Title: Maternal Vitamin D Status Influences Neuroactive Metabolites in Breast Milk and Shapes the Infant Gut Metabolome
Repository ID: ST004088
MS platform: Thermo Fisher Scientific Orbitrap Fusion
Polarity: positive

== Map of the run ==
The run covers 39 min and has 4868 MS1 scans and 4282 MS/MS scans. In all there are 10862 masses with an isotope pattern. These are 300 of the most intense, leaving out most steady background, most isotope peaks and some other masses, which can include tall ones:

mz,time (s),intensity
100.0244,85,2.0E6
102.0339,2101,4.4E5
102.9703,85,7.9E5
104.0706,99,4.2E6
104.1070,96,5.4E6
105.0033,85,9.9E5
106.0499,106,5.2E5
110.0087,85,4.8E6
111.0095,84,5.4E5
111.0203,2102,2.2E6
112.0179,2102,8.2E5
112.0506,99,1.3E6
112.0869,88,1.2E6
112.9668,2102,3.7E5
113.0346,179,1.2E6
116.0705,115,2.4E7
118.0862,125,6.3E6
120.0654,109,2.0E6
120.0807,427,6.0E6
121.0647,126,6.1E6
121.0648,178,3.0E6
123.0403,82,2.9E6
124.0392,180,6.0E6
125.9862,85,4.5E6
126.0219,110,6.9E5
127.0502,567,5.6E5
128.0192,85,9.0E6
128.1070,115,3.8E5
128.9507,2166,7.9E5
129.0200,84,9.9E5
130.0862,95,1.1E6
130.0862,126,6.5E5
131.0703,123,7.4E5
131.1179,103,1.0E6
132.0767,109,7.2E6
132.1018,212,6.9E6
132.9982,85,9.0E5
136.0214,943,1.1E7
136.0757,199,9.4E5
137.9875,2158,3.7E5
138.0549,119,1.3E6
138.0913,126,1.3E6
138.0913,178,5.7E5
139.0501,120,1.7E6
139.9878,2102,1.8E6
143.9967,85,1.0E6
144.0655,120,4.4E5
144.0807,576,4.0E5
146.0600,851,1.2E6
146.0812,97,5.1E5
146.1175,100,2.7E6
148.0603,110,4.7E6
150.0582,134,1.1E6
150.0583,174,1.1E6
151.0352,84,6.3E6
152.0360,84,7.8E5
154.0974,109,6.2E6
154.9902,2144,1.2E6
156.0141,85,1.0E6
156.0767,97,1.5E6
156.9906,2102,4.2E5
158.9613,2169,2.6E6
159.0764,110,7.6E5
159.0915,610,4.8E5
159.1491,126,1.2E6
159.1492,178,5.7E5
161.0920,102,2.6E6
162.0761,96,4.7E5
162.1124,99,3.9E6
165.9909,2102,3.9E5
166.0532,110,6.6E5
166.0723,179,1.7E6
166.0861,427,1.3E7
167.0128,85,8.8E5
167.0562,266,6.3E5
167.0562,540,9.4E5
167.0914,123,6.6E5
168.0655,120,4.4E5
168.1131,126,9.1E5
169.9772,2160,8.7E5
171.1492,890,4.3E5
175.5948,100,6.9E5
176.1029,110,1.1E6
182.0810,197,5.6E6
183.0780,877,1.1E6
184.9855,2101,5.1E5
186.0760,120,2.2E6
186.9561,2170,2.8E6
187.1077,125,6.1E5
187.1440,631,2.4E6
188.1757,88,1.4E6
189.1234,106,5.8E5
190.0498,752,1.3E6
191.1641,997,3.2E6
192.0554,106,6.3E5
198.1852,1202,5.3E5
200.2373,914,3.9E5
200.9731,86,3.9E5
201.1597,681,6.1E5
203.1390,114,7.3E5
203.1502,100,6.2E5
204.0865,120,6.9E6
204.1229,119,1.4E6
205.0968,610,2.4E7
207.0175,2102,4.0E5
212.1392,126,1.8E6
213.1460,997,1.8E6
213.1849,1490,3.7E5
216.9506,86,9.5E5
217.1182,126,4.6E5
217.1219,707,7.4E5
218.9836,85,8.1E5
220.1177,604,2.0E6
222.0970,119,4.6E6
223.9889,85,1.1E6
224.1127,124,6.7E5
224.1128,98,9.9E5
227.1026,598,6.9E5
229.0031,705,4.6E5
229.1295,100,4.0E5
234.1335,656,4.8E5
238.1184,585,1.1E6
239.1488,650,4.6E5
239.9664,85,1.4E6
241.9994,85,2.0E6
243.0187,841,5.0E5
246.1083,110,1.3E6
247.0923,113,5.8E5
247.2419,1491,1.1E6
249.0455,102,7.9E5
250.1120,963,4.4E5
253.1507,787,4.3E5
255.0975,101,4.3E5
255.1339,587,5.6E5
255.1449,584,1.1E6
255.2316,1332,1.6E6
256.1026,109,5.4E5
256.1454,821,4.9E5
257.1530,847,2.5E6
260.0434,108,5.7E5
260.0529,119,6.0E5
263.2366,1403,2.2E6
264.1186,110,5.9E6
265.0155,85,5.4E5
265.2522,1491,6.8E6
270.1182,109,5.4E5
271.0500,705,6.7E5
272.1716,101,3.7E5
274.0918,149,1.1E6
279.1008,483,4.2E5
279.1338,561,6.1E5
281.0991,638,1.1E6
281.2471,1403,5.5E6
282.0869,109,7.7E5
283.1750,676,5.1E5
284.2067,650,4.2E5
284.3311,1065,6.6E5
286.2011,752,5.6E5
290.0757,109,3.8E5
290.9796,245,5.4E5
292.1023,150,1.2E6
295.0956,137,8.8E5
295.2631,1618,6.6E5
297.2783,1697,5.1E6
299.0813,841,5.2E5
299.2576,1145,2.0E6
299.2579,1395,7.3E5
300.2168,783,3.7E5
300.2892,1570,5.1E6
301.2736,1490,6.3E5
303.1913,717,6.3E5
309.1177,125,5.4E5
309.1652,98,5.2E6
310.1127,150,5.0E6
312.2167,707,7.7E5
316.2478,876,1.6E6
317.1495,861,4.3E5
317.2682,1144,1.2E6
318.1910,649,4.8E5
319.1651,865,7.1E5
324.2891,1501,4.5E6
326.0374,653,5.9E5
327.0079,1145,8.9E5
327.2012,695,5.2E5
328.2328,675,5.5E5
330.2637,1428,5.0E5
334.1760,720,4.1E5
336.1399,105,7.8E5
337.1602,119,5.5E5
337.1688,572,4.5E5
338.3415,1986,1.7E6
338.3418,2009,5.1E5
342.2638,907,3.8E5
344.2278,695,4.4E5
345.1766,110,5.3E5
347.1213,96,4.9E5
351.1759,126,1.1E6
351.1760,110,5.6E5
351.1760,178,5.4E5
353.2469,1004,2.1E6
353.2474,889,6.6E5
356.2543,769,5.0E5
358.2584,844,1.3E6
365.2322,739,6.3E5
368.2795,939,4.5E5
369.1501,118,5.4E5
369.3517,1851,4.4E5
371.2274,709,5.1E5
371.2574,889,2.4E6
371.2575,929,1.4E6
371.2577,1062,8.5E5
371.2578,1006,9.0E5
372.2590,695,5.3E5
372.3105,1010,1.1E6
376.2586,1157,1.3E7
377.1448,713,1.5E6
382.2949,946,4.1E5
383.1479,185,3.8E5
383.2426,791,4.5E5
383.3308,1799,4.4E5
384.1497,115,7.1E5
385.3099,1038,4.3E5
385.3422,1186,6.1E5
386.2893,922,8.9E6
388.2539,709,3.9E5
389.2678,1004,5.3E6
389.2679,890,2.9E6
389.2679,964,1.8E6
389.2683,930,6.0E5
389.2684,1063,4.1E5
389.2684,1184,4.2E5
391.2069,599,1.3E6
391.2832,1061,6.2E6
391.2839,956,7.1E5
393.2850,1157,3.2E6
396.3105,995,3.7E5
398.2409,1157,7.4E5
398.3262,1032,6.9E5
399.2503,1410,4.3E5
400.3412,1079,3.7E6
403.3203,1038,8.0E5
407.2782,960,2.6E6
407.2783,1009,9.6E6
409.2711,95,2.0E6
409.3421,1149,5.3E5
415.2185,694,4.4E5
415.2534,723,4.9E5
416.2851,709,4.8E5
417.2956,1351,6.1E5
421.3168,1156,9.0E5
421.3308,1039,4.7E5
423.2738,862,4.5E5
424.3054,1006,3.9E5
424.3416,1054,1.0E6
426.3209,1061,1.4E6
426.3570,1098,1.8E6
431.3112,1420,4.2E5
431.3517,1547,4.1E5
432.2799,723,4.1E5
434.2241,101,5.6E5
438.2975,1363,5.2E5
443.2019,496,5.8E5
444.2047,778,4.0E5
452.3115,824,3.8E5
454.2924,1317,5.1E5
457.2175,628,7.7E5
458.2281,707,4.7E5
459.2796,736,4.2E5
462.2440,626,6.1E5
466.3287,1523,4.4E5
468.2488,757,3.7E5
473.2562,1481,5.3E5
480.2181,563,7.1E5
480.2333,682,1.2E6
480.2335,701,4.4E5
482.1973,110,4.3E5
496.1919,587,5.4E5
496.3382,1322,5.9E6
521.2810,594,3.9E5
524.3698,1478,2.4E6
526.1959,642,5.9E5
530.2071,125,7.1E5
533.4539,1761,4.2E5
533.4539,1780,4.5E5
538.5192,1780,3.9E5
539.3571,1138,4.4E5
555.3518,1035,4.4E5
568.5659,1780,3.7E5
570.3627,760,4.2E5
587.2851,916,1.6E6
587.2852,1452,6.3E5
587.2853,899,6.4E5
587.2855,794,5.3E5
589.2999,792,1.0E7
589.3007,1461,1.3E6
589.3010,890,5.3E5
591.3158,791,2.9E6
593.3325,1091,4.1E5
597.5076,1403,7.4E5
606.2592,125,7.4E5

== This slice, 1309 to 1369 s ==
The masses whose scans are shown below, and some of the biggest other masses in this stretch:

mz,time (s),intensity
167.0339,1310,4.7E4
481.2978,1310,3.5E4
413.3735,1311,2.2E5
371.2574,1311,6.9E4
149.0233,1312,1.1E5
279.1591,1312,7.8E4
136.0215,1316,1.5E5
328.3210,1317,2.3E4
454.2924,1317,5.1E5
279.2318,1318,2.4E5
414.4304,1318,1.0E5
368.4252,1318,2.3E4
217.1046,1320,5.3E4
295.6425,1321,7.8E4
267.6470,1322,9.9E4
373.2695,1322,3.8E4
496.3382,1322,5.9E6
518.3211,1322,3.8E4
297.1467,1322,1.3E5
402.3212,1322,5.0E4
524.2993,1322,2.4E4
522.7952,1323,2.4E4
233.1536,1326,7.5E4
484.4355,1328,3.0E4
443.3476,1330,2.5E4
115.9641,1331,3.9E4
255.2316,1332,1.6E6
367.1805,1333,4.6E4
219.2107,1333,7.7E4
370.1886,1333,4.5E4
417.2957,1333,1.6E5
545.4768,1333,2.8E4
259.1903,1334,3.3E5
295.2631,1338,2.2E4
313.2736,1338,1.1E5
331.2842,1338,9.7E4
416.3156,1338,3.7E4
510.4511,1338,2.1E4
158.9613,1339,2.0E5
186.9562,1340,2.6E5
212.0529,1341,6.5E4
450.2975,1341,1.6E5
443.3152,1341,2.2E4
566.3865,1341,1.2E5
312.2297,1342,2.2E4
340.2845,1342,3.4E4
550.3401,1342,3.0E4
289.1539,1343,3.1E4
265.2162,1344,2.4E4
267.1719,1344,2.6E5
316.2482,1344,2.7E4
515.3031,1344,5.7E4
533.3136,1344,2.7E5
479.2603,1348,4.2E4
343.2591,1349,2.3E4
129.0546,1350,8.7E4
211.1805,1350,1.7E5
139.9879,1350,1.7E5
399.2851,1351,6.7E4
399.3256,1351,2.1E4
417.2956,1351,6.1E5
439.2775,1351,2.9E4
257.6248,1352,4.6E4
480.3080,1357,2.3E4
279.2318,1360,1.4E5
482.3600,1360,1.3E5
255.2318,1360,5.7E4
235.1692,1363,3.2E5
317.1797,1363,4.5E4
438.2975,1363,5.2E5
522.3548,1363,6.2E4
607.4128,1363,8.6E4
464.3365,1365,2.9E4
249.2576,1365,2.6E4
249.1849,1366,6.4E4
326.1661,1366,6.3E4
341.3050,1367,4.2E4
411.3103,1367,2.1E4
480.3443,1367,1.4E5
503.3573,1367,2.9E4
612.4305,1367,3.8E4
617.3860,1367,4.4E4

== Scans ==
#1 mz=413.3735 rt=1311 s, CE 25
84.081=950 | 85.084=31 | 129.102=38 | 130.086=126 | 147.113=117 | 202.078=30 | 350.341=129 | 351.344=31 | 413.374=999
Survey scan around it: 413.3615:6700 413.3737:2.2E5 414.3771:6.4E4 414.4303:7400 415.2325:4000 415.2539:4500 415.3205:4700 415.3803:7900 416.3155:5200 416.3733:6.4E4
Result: Level 2: Lys-C18:0 | C24H48N2O3 | [M+H]+ | CCCCCCCCCCCCCCCCCC(=O)NC(CCCCN)C(=O)O Chain, branch and double-bond positions are not determined.

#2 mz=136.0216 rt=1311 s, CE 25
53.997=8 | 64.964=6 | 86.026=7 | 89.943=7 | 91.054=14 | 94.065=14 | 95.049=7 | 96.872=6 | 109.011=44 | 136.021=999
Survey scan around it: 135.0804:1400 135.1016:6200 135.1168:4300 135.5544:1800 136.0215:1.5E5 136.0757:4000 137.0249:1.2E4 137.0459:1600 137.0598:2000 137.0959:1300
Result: Composition C7H6NS+; not identified further.

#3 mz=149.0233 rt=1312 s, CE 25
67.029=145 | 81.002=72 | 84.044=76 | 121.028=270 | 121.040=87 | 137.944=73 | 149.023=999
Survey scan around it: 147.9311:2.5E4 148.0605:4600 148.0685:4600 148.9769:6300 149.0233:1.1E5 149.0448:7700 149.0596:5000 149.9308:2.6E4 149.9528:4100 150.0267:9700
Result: Ion formula probably C8H5O3+. May be an in-source fragment.

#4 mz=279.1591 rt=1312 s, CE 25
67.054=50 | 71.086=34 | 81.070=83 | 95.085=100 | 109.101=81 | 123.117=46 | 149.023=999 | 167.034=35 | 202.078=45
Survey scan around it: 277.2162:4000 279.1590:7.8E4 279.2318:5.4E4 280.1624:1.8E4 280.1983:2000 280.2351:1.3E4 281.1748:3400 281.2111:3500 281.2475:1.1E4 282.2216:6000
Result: C16H23O4+; most likely C16H22O4 as [M+H]+. No structure assigned. Class: Benzene and substituted derivatives.

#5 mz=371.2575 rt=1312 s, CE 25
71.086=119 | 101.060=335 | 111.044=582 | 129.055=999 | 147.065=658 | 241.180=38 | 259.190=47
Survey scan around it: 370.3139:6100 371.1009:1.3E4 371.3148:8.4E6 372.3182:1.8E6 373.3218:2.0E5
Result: Ion formula probably C24H35O3+. This spectrum alone may not be enough to confirm it. The spectrum may be mixed.
Ranked candidates for C24H34O3 [M+H]+:
  3-oxochola-4,6-dien-24-oate, CC(CCC(=O)O)C1CCC2C3C=CC4=CC(=O)CCC4(C)C3CCC12C (0.31)
  CC(CCC(=O)O)C1CCC2C3C=CC4=CCCC(=O)C4(C)C3CCC12C (0.03)
  something else (0.66)

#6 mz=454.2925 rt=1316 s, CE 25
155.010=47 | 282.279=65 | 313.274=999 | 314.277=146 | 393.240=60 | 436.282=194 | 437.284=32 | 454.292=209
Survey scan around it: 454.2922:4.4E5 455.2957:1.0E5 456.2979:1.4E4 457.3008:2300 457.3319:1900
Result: Level 3: LPE 16:0 | C21H44NO7P | [M+H]+.

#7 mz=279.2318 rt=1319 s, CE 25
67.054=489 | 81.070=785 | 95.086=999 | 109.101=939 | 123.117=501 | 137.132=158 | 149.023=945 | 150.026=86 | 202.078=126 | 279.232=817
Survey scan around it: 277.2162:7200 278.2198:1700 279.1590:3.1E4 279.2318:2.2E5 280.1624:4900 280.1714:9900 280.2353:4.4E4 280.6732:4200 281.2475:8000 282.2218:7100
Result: Composition C18H31O2+; not identified further.

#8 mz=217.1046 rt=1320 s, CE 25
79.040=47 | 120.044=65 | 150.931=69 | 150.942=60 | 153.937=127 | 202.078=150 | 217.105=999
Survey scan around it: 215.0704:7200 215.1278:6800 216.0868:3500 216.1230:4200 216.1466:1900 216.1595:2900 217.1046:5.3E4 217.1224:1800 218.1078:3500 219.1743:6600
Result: Likely inorganic or metal-containing ion. A better scan would help confirm this.

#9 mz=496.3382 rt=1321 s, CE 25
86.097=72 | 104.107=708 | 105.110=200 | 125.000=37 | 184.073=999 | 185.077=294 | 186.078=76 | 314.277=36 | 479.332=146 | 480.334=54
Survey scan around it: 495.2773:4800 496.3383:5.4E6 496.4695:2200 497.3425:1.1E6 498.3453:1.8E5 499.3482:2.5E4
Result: [M+H]+ of LPC 16:0, C24H50NO7P (rule-based lipid annotation).

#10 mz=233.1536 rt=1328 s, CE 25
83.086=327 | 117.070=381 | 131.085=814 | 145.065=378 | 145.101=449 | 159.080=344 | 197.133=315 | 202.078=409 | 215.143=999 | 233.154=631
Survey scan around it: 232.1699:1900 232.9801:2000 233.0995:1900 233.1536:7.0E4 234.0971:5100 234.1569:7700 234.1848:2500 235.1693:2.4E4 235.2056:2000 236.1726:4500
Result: Composition C15H21O2+; not identified further.

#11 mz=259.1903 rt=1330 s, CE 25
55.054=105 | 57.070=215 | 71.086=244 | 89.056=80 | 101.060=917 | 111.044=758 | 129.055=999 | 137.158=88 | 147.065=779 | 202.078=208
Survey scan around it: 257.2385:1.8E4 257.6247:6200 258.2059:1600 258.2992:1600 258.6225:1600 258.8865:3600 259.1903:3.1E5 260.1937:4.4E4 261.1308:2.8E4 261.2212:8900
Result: Likely Mono(2-ethylhexyl) adipate, CCCCC(CC)COC(=O)CCCCC(=O)O or a close isomer (C14H26O4, [M+H]+). Class: Fatty Acyls.
Ranked candidates for C14H26O4 [M+H]+:
  Mono(2-ethylhexyl) adipate, CCCCC(CC)COC(=O)CCCCC(=O)O (0.20)
  Diisobutyl adipate, CC(C)COC(=O)CCCCC(=O)OCC(C)C (0.04)
  something else (0.76)

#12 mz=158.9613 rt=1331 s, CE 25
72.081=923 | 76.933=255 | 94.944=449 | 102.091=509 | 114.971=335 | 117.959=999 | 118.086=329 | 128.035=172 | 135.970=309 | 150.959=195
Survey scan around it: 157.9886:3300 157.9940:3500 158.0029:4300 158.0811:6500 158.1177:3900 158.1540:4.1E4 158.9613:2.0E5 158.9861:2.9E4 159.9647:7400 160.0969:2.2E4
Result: Likely salt cluster ion.

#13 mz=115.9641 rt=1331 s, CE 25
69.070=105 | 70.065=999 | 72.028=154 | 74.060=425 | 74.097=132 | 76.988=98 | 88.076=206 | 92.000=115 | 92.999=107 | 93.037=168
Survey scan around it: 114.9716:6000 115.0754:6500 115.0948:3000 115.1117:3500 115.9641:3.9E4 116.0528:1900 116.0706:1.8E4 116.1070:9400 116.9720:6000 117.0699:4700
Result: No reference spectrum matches. No confident formula.

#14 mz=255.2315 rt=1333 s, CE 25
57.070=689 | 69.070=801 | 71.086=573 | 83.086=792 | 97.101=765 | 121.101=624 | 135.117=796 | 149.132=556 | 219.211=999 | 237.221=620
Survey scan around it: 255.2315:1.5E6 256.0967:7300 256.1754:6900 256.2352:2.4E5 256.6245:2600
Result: Composition C16H31O2+; not identified further. Class: Fatty Acyls.

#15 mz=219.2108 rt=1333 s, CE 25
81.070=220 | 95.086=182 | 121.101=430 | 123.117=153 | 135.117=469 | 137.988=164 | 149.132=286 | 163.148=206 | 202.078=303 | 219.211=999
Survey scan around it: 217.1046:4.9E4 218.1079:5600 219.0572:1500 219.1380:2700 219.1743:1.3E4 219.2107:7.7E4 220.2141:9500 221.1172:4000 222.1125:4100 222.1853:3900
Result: Comes out with scan 14, which has this ion among its fragments, so it may be a piece broken off in the ion source. Without that clue: Composition C16H27+; not identified further.

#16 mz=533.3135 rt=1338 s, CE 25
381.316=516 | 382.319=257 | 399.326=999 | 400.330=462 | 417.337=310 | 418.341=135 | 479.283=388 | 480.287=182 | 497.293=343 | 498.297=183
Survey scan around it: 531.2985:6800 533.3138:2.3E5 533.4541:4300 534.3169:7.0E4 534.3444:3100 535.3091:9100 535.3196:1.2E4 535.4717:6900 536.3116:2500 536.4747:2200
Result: Composition C27H49O8S+; not identified further.

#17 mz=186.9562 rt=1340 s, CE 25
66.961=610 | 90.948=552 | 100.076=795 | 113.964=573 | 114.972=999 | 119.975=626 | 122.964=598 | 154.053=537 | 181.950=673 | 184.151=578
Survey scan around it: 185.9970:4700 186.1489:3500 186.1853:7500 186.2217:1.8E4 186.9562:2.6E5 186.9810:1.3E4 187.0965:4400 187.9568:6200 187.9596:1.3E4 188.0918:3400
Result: Likely inorganic or metal-containing ion.

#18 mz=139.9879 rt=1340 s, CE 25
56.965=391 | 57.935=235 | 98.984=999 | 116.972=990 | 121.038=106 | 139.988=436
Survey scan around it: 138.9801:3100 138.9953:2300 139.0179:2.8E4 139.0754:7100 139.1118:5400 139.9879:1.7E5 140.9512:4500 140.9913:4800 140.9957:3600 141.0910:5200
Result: Likely inorganic or metal-containing ion.

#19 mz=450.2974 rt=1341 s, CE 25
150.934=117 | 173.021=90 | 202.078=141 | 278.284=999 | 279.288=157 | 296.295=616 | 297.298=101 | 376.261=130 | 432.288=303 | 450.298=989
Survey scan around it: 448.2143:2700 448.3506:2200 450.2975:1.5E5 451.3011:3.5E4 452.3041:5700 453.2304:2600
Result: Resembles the [M+H]+ spectrum of LPE O-16:1 (m/z 438.2979); the precursor differs by +C. That gives C22H44NO6P ([M+H]+). The formula is firmer than the structure.

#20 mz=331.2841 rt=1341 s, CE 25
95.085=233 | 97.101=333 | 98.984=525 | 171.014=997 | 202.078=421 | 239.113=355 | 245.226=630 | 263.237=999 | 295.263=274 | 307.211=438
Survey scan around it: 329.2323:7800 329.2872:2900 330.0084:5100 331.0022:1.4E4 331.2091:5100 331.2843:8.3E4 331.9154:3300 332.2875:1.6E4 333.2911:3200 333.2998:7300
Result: Composition C19H39O4+; not identified further. Some main peaks are unassigned, so the spectrum may be mixed.

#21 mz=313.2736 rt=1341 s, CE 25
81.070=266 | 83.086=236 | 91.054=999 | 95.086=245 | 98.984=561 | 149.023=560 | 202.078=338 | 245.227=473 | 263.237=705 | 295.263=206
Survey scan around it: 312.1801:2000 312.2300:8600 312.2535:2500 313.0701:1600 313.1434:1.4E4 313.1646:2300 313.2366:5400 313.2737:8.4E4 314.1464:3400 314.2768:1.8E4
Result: Composition C19H37O3+; not identified further.

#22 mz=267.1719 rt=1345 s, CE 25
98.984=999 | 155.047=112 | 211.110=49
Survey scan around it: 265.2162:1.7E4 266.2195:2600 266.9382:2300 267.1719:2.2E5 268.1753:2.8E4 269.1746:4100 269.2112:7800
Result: [M+H]+ of C12H27O4P; best candidate, uncertain: Tributyl phosphate, CCCCOP(=O)(OCCCC)OCCCC. Class: Organic phosphoric acids and derivatives.
Ranked candidates for C12H27O4P [M+H]+:
  Tributyl phosphate, CCCCOP(=O)(OCCCC)OCCCC (0.61)
  something else (0.39)

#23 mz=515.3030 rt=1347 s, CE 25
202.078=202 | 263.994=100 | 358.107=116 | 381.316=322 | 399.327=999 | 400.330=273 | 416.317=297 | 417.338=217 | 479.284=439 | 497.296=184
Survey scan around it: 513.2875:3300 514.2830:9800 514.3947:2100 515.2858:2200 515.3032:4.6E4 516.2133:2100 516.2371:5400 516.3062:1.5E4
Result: Comes out with scan 16, and together they fit one molecule, C27H48O8S, as [M+H]+ there and [M+H-H2O]+ here. That would make the ion C27H47O7S+.

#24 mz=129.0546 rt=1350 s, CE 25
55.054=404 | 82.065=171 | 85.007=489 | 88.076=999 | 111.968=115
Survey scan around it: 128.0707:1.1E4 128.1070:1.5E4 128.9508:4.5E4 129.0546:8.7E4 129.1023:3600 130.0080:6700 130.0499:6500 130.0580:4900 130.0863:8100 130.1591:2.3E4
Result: Composition C6H9O3+; not identified further. A better scan would help confirm this. Some main peaks are unassigned, so the spectrum may be mixed.

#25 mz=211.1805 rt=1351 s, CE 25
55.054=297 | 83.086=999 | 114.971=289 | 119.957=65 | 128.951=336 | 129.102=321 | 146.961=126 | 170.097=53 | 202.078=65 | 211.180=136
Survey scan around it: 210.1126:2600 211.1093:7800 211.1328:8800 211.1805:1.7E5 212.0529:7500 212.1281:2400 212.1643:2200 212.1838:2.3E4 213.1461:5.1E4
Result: C12H23N2O+; most likely C12H22N2O as [M+H]+. No structure assigned.
Ranked candidates for C12H22N2O [M+H]+:
  N,N-dicyclohexylnitrous amide, O=NN(C1CCCCC1)C1CCCCC1 (0.52)
  something else (0.48)

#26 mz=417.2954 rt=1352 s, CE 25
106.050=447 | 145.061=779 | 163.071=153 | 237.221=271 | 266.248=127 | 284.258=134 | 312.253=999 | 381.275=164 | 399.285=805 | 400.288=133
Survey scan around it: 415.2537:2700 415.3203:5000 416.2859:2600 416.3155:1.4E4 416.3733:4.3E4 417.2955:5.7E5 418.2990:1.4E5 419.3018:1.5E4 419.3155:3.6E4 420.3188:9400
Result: C21H41N2O6+; most likely C21H40N2O6 as [M+H]+. No structure assigned. Class: Carboxylic acids and derivatives.
Ranked candidates for C21H40N2O6 [M+H]+:
  CCCCCCCCCCCCCC(O)CC(=O)NCC(=O)NC(CO)C(=O)O (in silico) (0.20)
  CC(C)CCCCCCCCCCC(O)CC(=O)NCC(=O)NC(CO)C(=O)O (in silico) (0.04)
  something else (0.76)

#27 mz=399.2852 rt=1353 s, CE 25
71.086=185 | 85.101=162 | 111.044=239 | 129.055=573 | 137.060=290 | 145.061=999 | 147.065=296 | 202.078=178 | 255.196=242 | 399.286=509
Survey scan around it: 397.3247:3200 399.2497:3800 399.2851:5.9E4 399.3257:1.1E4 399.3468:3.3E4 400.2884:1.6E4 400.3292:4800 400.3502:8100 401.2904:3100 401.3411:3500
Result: Comes out with scan 26, which has this ion among its fragments, so it may be a piece broken off in the ion source. Without that clue: Composition C21H39N2O5+; not identified further. This ion alone may not settle the call.

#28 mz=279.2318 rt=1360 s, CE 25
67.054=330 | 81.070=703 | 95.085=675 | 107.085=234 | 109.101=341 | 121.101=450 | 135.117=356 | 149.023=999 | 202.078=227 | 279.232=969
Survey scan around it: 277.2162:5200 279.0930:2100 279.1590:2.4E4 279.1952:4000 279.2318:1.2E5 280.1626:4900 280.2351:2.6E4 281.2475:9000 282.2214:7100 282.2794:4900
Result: Composition C18H31O2+; not identified further. Class: Fatty Acyls. A better scan would help confirm this.

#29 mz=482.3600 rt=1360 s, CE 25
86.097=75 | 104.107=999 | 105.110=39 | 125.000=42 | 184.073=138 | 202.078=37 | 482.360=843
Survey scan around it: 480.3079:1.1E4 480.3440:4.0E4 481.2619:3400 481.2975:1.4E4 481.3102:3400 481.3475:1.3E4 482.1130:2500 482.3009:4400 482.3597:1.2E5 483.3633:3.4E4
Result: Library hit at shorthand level: LPC O-16:0 | C24H52NO6P | [M+H]+.

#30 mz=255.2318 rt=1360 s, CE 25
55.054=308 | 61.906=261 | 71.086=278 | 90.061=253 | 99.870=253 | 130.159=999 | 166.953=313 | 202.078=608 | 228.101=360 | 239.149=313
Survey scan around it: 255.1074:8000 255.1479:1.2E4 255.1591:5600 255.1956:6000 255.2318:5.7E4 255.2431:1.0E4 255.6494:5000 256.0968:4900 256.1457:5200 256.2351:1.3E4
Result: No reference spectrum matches. No confident formula. Low-mass fragments fit 71.086 C5H11+, 55.054 C4H7+.

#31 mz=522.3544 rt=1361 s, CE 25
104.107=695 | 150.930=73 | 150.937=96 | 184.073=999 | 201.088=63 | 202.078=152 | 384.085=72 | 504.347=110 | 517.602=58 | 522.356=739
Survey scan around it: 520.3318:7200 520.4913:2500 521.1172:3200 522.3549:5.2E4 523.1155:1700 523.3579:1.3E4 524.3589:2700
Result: Lipid: LPC 18:1 (C26H52NO7P, [M+H]+).

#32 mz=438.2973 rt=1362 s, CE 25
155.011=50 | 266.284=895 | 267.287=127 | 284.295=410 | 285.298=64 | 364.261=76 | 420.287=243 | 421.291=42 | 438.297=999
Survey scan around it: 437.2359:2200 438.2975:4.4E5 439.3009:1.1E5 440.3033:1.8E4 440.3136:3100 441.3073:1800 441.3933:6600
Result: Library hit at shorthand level: LPE O-16:1 | C21H44NO6P | [M+H]+. Double-bond position and branching are not determined. Belongs to ether lysophosphatidylethanolamine.

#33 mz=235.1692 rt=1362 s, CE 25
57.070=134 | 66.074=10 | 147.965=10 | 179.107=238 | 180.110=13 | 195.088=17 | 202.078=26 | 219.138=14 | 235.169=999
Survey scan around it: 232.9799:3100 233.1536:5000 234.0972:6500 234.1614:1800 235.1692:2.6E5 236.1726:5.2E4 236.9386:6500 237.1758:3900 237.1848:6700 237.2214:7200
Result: [M+H]+ of C15H22O2; best candidate, uncertain: 3,5-Ditert-butyl-4-hydroxybenzaldehyde, CC(C)(C)c1cc(C=O)cc(C(C)(C)C)c1O.
Ranked candidates for C15H22O2 [M+H]+:
  3,5-Ditert-butyl-4-hydroxybenzaldehyde, CC(C)(C)c1cc(C=O)cc(C(C)(C)C)c1O (0.68)
  3,5-Di-tert-butylsalicylaldehyde, CC(C)(C)c1cc(C=O)c(O)c(C(C)(C)C)c1 (0.19)
  3,5-Di-tert-butylbenzoic acid, CC(C)(C)c1cc(C(=O)O)cc(C(C)(C)C)c1 (0.03)
  something else (0.10)

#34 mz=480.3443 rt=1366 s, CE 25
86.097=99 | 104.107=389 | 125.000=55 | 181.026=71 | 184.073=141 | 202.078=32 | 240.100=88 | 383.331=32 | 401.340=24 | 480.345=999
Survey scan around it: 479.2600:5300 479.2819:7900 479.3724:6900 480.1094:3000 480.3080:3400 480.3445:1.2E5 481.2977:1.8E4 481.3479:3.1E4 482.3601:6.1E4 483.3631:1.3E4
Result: C24H51NO6P+; most likely C24H50NO6P as [M+H]+. No structure assigned. Class: Glycerophospholipids.

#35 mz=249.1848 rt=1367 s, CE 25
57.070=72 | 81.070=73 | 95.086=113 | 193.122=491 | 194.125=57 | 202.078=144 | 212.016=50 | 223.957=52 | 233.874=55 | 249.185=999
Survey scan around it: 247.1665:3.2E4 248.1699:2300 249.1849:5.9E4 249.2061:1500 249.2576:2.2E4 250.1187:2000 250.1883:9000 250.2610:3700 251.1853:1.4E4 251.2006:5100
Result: [M+H]+ of C16H24O2; best candidate, uncertain: 3',5'-Bis(tert-butyl)-4'-hydroxyacetophenone, CC(=O)c1cc(C(C)(C)C)c(O)c(C(C)(C)C)c1.
Ranked candidates for C16H24O2 [M+H]+:
  3',5'-Bis(tert-butyl)-4'-hydroxyacetophenone, CC(=O)c1cc(C(C)(C)C)c(O)c(C(C)(C)C)c1 (0.51)
  5,7-ditert-butyl-2,3-dihydro-1,4-benzodioxine, CC(C)(C)c1cc2c(c(C(C)(C)C)c1)OCCO2 (0.03)
  something else (0.46)

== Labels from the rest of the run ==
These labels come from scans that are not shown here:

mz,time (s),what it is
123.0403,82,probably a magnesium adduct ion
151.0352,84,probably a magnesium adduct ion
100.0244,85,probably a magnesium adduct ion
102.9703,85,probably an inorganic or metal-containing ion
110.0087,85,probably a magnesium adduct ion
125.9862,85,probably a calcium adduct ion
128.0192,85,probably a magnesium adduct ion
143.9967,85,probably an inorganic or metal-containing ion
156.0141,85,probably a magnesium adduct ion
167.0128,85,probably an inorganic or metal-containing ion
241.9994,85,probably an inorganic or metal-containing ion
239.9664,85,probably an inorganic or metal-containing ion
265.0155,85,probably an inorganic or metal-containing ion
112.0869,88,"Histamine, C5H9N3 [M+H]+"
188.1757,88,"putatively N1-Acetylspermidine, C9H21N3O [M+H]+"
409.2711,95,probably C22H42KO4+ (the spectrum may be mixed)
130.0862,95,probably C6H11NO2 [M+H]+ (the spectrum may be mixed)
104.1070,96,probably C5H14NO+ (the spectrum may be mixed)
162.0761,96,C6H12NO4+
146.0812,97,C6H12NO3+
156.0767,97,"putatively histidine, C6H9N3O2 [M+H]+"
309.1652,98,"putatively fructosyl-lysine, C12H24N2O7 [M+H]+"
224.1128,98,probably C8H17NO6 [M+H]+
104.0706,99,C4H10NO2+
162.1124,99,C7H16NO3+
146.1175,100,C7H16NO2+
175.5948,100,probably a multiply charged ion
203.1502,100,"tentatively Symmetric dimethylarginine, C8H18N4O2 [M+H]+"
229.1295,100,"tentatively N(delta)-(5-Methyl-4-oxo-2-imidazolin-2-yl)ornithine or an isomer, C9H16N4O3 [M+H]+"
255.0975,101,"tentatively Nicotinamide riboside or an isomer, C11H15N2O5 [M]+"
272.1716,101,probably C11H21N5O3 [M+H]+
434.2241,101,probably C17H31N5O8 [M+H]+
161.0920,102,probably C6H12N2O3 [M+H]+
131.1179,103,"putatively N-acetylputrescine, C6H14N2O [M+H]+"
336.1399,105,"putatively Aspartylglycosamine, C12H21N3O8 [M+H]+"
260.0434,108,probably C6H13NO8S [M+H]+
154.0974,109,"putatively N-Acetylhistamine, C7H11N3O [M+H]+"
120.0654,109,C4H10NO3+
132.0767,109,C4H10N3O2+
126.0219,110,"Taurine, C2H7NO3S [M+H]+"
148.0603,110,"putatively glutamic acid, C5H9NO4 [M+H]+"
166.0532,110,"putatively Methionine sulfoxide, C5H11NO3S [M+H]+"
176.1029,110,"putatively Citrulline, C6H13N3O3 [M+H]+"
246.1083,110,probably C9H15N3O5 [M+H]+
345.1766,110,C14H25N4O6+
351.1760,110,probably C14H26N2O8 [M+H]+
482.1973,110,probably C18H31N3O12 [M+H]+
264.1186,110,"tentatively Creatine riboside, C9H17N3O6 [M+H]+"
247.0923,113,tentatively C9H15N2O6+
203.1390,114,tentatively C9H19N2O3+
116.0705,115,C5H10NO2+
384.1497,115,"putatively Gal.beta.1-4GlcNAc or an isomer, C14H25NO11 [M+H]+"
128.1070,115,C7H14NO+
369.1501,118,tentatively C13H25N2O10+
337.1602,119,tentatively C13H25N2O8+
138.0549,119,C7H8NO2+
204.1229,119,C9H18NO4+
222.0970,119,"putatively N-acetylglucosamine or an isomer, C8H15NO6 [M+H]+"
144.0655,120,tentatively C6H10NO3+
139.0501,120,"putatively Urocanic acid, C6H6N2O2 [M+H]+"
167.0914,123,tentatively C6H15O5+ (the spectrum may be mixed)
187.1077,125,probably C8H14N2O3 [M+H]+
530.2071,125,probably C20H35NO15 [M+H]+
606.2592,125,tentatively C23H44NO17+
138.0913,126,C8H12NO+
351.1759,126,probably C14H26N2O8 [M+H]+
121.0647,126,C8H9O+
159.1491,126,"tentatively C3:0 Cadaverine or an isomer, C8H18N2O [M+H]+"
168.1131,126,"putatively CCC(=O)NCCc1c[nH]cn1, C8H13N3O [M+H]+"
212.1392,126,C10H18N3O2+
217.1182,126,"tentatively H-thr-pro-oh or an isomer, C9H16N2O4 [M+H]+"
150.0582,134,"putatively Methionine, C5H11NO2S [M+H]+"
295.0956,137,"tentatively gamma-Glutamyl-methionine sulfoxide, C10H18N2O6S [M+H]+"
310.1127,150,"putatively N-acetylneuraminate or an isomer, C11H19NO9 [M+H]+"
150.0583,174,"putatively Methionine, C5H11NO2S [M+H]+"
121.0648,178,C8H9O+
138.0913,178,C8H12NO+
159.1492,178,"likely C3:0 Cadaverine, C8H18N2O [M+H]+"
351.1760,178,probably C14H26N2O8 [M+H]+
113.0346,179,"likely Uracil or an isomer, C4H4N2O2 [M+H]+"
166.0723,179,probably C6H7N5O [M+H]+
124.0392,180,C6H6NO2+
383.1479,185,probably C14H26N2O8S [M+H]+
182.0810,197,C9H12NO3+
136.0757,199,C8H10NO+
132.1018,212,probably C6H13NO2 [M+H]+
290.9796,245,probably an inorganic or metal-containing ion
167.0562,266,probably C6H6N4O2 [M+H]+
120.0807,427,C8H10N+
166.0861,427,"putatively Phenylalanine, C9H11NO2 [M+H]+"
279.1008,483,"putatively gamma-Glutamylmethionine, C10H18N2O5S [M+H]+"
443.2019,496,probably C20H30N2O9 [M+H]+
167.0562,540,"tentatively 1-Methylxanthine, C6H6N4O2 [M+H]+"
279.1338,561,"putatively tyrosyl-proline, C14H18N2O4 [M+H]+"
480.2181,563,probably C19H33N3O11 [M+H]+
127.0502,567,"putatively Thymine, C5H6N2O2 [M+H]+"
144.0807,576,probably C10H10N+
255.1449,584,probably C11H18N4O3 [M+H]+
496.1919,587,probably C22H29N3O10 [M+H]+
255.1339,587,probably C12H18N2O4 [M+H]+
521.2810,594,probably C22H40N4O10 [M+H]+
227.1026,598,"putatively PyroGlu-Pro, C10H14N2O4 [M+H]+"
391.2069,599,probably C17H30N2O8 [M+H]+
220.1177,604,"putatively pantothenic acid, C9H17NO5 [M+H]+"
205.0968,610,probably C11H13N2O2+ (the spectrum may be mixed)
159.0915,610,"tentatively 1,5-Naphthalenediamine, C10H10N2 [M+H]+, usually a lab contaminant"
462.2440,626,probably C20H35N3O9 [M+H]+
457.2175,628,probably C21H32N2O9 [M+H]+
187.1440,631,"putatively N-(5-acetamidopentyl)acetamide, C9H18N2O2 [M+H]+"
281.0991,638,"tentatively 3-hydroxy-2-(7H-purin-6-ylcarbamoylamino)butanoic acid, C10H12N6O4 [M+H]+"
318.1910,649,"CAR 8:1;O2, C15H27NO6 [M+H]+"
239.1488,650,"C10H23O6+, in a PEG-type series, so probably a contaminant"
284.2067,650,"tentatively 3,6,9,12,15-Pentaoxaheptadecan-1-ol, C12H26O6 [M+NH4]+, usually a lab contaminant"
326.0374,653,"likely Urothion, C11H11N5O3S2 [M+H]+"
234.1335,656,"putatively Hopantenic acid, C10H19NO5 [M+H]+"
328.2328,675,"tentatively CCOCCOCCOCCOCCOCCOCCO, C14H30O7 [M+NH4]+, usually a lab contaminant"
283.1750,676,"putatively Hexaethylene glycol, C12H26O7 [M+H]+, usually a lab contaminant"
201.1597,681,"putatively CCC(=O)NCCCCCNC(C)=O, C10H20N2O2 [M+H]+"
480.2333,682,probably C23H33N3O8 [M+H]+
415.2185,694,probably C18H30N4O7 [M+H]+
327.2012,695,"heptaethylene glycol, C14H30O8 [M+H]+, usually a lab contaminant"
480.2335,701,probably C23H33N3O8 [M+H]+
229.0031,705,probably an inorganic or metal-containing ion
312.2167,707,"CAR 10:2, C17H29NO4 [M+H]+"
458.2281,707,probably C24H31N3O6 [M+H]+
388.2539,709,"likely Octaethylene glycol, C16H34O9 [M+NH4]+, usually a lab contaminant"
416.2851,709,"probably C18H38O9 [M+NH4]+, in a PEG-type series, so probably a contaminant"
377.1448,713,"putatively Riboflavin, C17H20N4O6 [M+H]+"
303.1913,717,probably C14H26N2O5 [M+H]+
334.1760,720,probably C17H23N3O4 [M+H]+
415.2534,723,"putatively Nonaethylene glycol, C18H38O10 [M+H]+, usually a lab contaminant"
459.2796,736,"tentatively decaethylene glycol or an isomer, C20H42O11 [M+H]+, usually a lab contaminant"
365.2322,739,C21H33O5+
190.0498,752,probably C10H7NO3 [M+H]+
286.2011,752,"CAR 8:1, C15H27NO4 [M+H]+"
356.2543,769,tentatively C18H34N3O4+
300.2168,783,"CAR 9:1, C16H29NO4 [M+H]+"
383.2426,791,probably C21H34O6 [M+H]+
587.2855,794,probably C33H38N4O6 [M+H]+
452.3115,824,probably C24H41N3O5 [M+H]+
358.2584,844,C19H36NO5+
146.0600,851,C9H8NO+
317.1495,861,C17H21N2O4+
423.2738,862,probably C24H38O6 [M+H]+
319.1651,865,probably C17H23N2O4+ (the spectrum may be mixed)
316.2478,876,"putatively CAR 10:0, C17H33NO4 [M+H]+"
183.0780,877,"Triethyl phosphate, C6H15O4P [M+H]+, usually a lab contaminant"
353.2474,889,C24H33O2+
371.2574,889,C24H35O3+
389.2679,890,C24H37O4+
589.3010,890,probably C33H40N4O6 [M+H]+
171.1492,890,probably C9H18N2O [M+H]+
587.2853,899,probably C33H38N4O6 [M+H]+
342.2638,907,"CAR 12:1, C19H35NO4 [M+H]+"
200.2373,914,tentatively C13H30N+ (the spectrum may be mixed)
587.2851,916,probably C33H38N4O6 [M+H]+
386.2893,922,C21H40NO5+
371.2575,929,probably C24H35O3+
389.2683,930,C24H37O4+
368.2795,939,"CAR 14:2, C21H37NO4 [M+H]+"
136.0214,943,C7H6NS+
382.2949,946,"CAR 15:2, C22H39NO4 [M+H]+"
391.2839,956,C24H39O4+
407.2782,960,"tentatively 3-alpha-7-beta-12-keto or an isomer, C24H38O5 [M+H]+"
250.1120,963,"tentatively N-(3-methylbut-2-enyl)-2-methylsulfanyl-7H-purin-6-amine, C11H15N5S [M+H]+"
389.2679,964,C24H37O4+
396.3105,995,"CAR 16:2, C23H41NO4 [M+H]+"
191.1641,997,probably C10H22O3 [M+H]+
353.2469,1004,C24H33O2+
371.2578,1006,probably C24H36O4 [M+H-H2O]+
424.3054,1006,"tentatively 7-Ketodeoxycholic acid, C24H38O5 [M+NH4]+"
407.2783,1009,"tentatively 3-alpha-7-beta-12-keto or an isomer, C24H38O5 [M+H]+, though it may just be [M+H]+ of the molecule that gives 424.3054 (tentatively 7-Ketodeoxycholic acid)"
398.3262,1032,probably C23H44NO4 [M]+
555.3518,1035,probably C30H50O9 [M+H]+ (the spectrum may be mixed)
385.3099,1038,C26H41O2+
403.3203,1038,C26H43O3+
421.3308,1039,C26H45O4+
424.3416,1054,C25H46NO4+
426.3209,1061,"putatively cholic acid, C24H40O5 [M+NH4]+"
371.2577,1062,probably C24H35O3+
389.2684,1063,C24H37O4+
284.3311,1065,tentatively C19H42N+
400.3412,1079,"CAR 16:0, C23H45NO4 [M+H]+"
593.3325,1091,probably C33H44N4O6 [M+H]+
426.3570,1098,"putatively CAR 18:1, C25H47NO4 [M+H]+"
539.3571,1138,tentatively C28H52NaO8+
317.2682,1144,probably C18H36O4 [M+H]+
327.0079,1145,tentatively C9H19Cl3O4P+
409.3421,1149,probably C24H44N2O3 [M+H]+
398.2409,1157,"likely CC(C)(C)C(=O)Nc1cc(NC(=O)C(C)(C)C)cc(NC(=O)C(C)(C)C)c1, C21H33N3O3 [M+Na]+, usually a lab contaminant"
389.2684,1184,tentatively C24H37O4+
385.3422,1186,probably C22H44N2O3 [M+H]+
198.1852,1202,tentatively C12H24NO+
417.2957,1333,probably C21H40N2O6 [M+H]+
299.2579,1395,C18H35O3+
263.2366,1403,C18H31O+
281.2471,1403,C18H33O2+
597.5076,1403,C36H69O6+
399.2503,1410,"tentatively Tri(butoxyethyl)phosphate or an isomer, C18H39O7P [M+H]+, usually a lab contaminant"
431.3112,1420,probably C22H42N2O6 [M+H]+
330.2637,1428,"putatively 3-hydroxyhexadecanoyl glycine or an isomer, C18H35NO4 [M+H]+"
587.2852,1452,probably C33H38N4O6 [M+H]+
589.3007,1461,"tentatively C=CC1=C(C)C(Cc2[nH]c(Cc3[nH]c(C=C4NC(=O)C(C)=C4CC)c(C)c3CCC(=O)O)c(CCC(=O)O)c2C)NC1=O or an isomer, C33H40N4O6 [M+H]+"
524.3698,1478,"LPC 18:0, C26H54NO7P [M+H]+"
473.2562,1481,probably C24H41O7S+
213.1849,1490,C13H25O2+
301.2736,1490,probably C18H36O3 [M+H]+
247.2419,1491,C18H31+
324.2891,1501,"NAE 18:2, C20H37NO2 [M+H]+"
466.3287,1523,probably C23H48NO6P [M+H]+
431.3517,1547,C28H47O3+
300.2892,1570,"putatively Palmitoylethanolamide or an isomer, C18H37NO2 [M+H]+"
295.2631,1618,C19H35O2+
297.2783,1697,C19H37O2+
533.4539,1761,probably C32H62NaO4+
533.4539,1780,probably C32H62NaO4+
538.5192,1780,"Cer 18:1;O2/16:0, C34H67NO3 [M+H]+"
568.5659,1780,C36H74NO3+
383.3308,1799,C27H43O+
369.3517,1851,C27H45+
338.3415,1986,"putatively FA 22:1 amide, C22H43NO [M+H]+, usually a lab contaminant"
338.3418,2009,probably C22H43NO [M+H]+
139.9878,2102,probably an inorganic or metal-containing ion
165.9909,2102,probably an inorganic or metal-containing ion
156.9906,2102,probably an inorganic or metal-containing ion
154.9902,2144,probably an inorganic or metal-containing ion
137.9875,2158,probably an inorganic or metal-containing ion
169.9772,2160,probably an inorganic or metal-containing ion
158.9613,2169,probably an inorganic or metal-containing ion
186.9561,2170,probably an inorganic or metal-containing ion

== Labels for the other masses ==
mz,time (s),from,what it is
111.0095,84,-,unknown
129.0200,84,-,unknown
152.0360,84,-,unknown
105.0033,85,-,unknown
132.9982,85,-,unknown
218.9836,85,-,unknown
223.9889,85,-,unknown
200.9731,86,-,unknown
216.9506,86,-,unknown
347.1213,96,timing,probably [M+K]+ of the molecule that gives 309.1652 (putatively fructosyl-lysine)
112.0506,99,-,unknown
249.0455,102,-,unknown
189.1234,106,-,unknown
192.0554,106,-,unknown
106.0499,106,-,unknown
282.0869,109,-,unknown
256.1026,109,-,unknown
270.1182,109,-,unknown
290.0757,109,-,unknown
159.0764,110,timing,probably [M+H-NH3]+ of the molecule that gives 176.1029 (putatively Citrulline)
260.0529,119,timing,probably [M+K]+ of the molecule that gives 222.0970 (putatively N-acetylglucosamine or an isomer)
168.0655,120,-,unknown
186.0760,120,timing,probably [M+H-2H2O]+ of the molecule that gives 222.0970 (putatively N-acetylglucosamine or an isomer)
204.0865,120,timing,probably [M+H-H2O]+ of the molecule that gives 222.0970 (putatively N-acetylglucosamine or an isomer)
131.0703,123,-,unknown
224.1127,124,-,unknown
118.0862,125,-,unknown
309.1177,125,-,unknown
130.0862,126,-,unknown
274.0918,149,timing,probably [M+H-2H2O]+ of the molecule that gives 310.1127 (putatively N-acetylneuraminate or an isomer)
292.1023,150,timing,probably [M+H-H2O]+ of the molecule that gives 310.1127 (putatively N-acetylneuraminate or an isomer)
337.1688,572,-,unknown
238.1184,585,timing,probably [M+H-NH3]+ of the molecule that gives 255.1449 (C11H18N4O3)
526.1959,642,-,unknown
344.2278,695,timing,"probably [M+NH4]+ of the molecule that gives 327.2012 (heptaethylene glycol), usually a lab contaminant"
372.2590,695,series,"probably a PEG-type polymer or detergent, one of a series 44.026 Da apart in neutral mass"
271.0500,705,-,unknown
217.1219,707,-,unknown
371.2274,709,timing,"probably [M+H]+ of the molecule that gives 388.2539 (likely Octaethylene glycol), usually a lab contaminant"
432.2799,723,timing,"probably [M+NH4]+ of the molecule that gives 415.2534 (putatively Nonaethylene glycol), usually a lab contaminant"
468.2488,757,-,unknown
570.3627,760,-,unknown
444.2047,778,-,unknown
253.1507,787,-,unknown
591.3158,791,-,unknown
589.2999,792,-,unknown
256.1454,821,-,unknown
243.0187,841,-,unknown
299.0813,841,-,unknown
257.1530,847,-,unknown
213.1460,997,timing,probably [M+Na]+ of the molecule that gives 191.1641 (C10H22O3)
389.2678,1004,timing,probably [M+H-H2O]+ of the molecule that gives 424.3054 (tentatively 7-Ketodeoxycholic acid)
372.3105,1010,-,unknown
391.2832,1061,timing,probably [M+H-H2O]+ of the molecule that gives 426.3209 (putatively cholic acid)
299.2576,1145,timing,probably [M+H-H2O]+ of the molecule that gives 317.2682 (C18H36O4)
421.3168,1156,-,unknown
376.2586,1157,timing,"probably [M+H]+ of the molecule that gives 398.2409 (C21H33N3O3), usually a lab contaminant"
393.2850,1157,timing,"probably [M+NH4]+ of the molecule that gives 398.2409 (C21H33N3O3), usually a lab contaminant"
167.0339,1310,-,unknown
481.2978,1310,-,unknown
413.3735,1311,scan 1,"putatively Lys-C18:0 or an isomer, C24H48N2O3 [M+H]+"
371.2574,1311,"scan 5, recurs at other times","tentatively C24H35O3+ (the spectrum may be mixed) (perhaps background, or a peak's tail)"
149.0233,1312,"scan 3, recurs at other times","tentatively C8H5O3+ (perhaps background, or a peak's tail)"
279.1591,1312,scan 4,probably C16H22O4 [M+H]+
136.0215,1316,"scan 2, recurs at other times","probably C7H6NS+ (perhaps background, or a peak's tail)"
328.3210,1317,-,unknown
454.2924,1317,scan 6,"LPE 16:0, C21H44NO7P [M+H]+"
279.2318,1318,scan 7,C18H31O2+
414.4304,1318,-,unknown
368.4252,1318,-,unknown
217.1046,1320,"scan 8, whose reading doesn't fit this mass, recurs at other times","unknown (perhaps background, or a peak's tail)"
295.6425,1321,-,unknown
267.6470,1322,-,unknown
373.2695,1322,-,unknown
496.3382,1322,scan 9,"LPC 16:0, C24H50NO7P [M+H]+"
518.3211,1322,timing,probably [M+Na]+ of the molecule that gives 496.3382 (LPC 16:0)
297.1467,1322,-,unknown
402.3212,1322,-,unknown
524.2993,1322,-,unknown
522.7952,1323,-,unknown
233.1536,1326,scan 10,C15H21O2+
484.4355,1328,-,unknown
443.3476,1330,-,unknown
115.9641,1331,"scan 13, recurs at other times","unknown (perhaps background, or a peak's tail)"
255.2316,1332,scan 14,C16H31O2+
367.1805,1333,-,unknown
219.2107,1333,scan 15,C16H27+
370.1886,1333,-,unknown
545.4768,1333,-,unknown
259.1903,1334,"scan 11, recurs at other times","likely Mono(2-ethylhexyl) adipate or an isomer, C14H26O4 [M+H]+, usually a lab contaminant (perhaps background, or a peak's tail)"
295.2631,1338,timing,probably an in-source fragment of the molecule that gives 331.2842 (C19H39O4+)
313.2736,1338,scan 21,C19H37O3+
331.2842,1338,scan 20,probably C19H39O4+ (the spectrum may be mixed)
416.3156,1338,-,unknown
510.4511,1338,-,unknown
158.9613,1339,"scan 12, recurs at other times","probably a salt cluster ion (perhaps background, or a peak's tail)"
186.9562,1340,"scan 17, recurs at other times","probably an inorganic or metal-containing ion (perhaps background, or a peak's tail)"
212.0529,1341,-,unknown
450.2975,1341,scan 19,probably C22H44NO6P [M+H]+
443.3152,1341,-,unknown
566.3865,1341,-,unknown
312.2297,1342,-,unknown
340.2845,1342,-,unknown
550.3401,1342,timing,probably [M+NH4]+ of the molecule that gives 533.3136 (C27H48O8S)
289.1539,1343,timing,"probably [M+Na]+ of the molecule that gives 267.1719 (tentatively Tributyl phosphate), usually a lab contaminant"
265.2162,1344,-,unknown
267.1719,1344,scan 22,"tentatively Tributyl phosphate, C12H27O4P [M+H]+, usually a lab contaminant"
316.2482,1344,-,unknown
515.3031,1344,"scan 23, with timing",probably [M+H-H2O]+ of the molecule that gives 533.3136 (C27H48O8S)
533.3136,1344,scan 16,"probably C27H49O8S+, which with 550.3401 and 515.3031 fits [M+H]+ of C27H48O8S"
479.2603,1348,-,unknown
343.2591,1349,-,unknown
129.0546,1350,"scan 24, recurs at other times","probably C6H9O3+ (the spectrum may be mixed) (perhaps background, or a peak's tail)"
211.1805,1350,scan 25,probably C12H22N2O [M+H]+
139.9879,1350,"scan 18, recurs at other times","probably an inorganic or metal-containing ion (perhaps background, or a peak's tail)"
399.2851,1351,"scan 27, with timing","C21H39N2O5+, probably an in-source fragment of the molecule that gives 417.2956 (C21H40N2O6)"
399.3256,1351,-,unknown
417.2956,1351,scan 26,probably C21H40N2O6 [M+H]+
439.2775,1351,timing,probably [M+Na]+ of the molecule that gives 417.2956 (C21H40N2O6)
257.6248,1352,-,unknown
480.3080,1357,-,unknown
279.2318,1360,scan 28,probably C18H31O2+
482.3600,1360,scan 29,"putatively LPC O-16:0, C24H52NO6P [M+H]+"
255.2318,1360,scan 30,unknown
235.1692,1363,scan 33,"tentatively 3,5-Ditert-butyl-4-hydroxybenzaldehyde, C15H22O2 [M+H]+, usually a lab contaminant"
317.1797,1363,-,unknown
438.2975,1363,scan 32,"putatively LPE O-16:1, C21H44NO6P [M+H]+"
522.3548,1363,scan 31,"LPC 18:1, C26H52NO7P [M+H]+"
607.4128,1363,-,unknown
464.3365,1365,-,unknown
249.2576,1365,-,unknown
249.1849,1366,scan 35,"tentatively 3',5'-Bis(tert-butyl)-4'-hydroxyacetophenone, C16H24O2 [M+H]+, usually a lab contaminant"
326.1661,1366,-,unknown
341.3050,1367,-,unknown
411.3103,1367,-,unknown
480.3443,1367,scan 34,probably C24H50NO6P [M+H]+
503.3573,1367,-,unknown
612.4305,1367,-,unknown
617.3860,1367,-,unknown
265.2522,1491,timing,probably [M+H-2H2O]+ of the molecule that gives 301.2736 (C18H36O3)
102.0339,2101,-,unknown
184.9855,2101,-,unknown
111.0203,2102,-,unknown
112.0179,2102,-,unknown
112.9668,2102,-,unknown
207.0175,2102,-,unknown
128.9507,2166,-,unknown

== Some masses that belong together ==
- At 98 s, 2 masses probably come from one molecule, putatively fructosyl-lysine (C12H24N2O7): 309.1652 [M+H]+ and 347.1213 [M+K]+.
- At 110 s, 2 masses probably come from one molecule, putatively Citrulline (C6H13N3O3): 176.1029 [M+H]+ and 159.0764 [M+H-NH3]+.
- At 119 s, 4 masses probably come from one molecule, putatively N-acetylglucosamine or an isomer (C8H15NO6): 222.0970 [M+H]+, 260.0529 [M+K]+, 204.0865 [M+H-H2O]+ and 186.0760 [M+H-2H2O]+.
- At 150 s, 3 masses probably come from one molecule, putatively N-acetylneuraminate or an isomer (C11H19NO9): 310.1127 [M+H]+, 292.1023 [M+H-H2O]+ and 274.0918 [M+H-2H2O]+.
- At 584 s, 2 masses probably come from one molecule, C11H18N4O3: 255.1449 [M+H]+ and 238.1184 [M+H-NH3]+.
- At 695 s, 2 masses probably come from one molecule, heptaethylene glycol (C14H30O8), usually a lab contaminant: 327.2012 [M+H]+ and 344.2278 [M+NH4]+.
- At 709 s, 2 masses probably come from one molecule, likely Octaethylene glycol (C16H34O9), usually a lab contaminant: 388.2539 [M+NH4]+ and 371.2274 [M+H]+.
- At 723 s, 2 masses probably come from one molecule, putatively Nonaethylene glycol (C18H38O10), usually a lab contaminant: 415.2534 [M+H]+ and 432.2799 [M+NH4]+.
- At 997 s, 2 masses probably come from one molecule, C10H22O3: 191.1641 [M+H]+ and 213.1460 [M+Na]+.
- At 1006 s, 2 masses probably come from one molecule, tentatively 7-Ketodeoxycholic acid (C24H38O5): 424.3054 [M+NH4]+ and 389.2678 [M+H-H2O]+.
- At 1061 s, 2 masses probably come from one molecule, putatively cholic acid (C24H40O5): 426.3209 [M+NH4]+ and 391.2832 [M+H-H2O]+.
- At 1144 s, 2 masses probably come from one molecule, C18H36O4: 317.2682 [M+H]+ and 299.2576 [M+H-H2O]+.
- At 1157 s, 3 masses probably come from one molecule, likely CC(C)(C)C(=O)Nc1cc(NC(=O)C(C)(C)C)cc(NC(=O)C(C)(C)C)c1 (C21H33N3O3), usually a lab contaminant: 398.2409 [M+Na]+, 376.2586 [M+H]+ and 393.2850 [M+NH4]+.
- At 1322 s, 2 masses probably come from one molecule, LPC 16:0 (C24H50NO7P): 496.3382 [M+H]+ and 518.3211 [M+Na]+.
- At 1344 s, 2 masses probably come from one molecule, tentatively Tributyl phosphate (C12H27O4P), usually a lab contaminant: 267.1719 [M+H]+ and 289.1539 [M+Na]+.
- At 1344 s, 3 masses probably come from one molecule, C27H48O8S: 533.3136 [M+H]+, 550.3401 [M+NH4]+ and 515.3031 [M+H-H2O]+.
- At 1351 s, 3 masses probably come from one molecule, C21H40N2O6: 417.2956 [M+H]+, 439.2775 [M+Na]+ and 399.2851 fragment.
- At 1490 s, 2 masses probably come from one molecule, C18H36O3: 301.2736 [M+H]+ and 265.2522 [M+H-2H2O]+.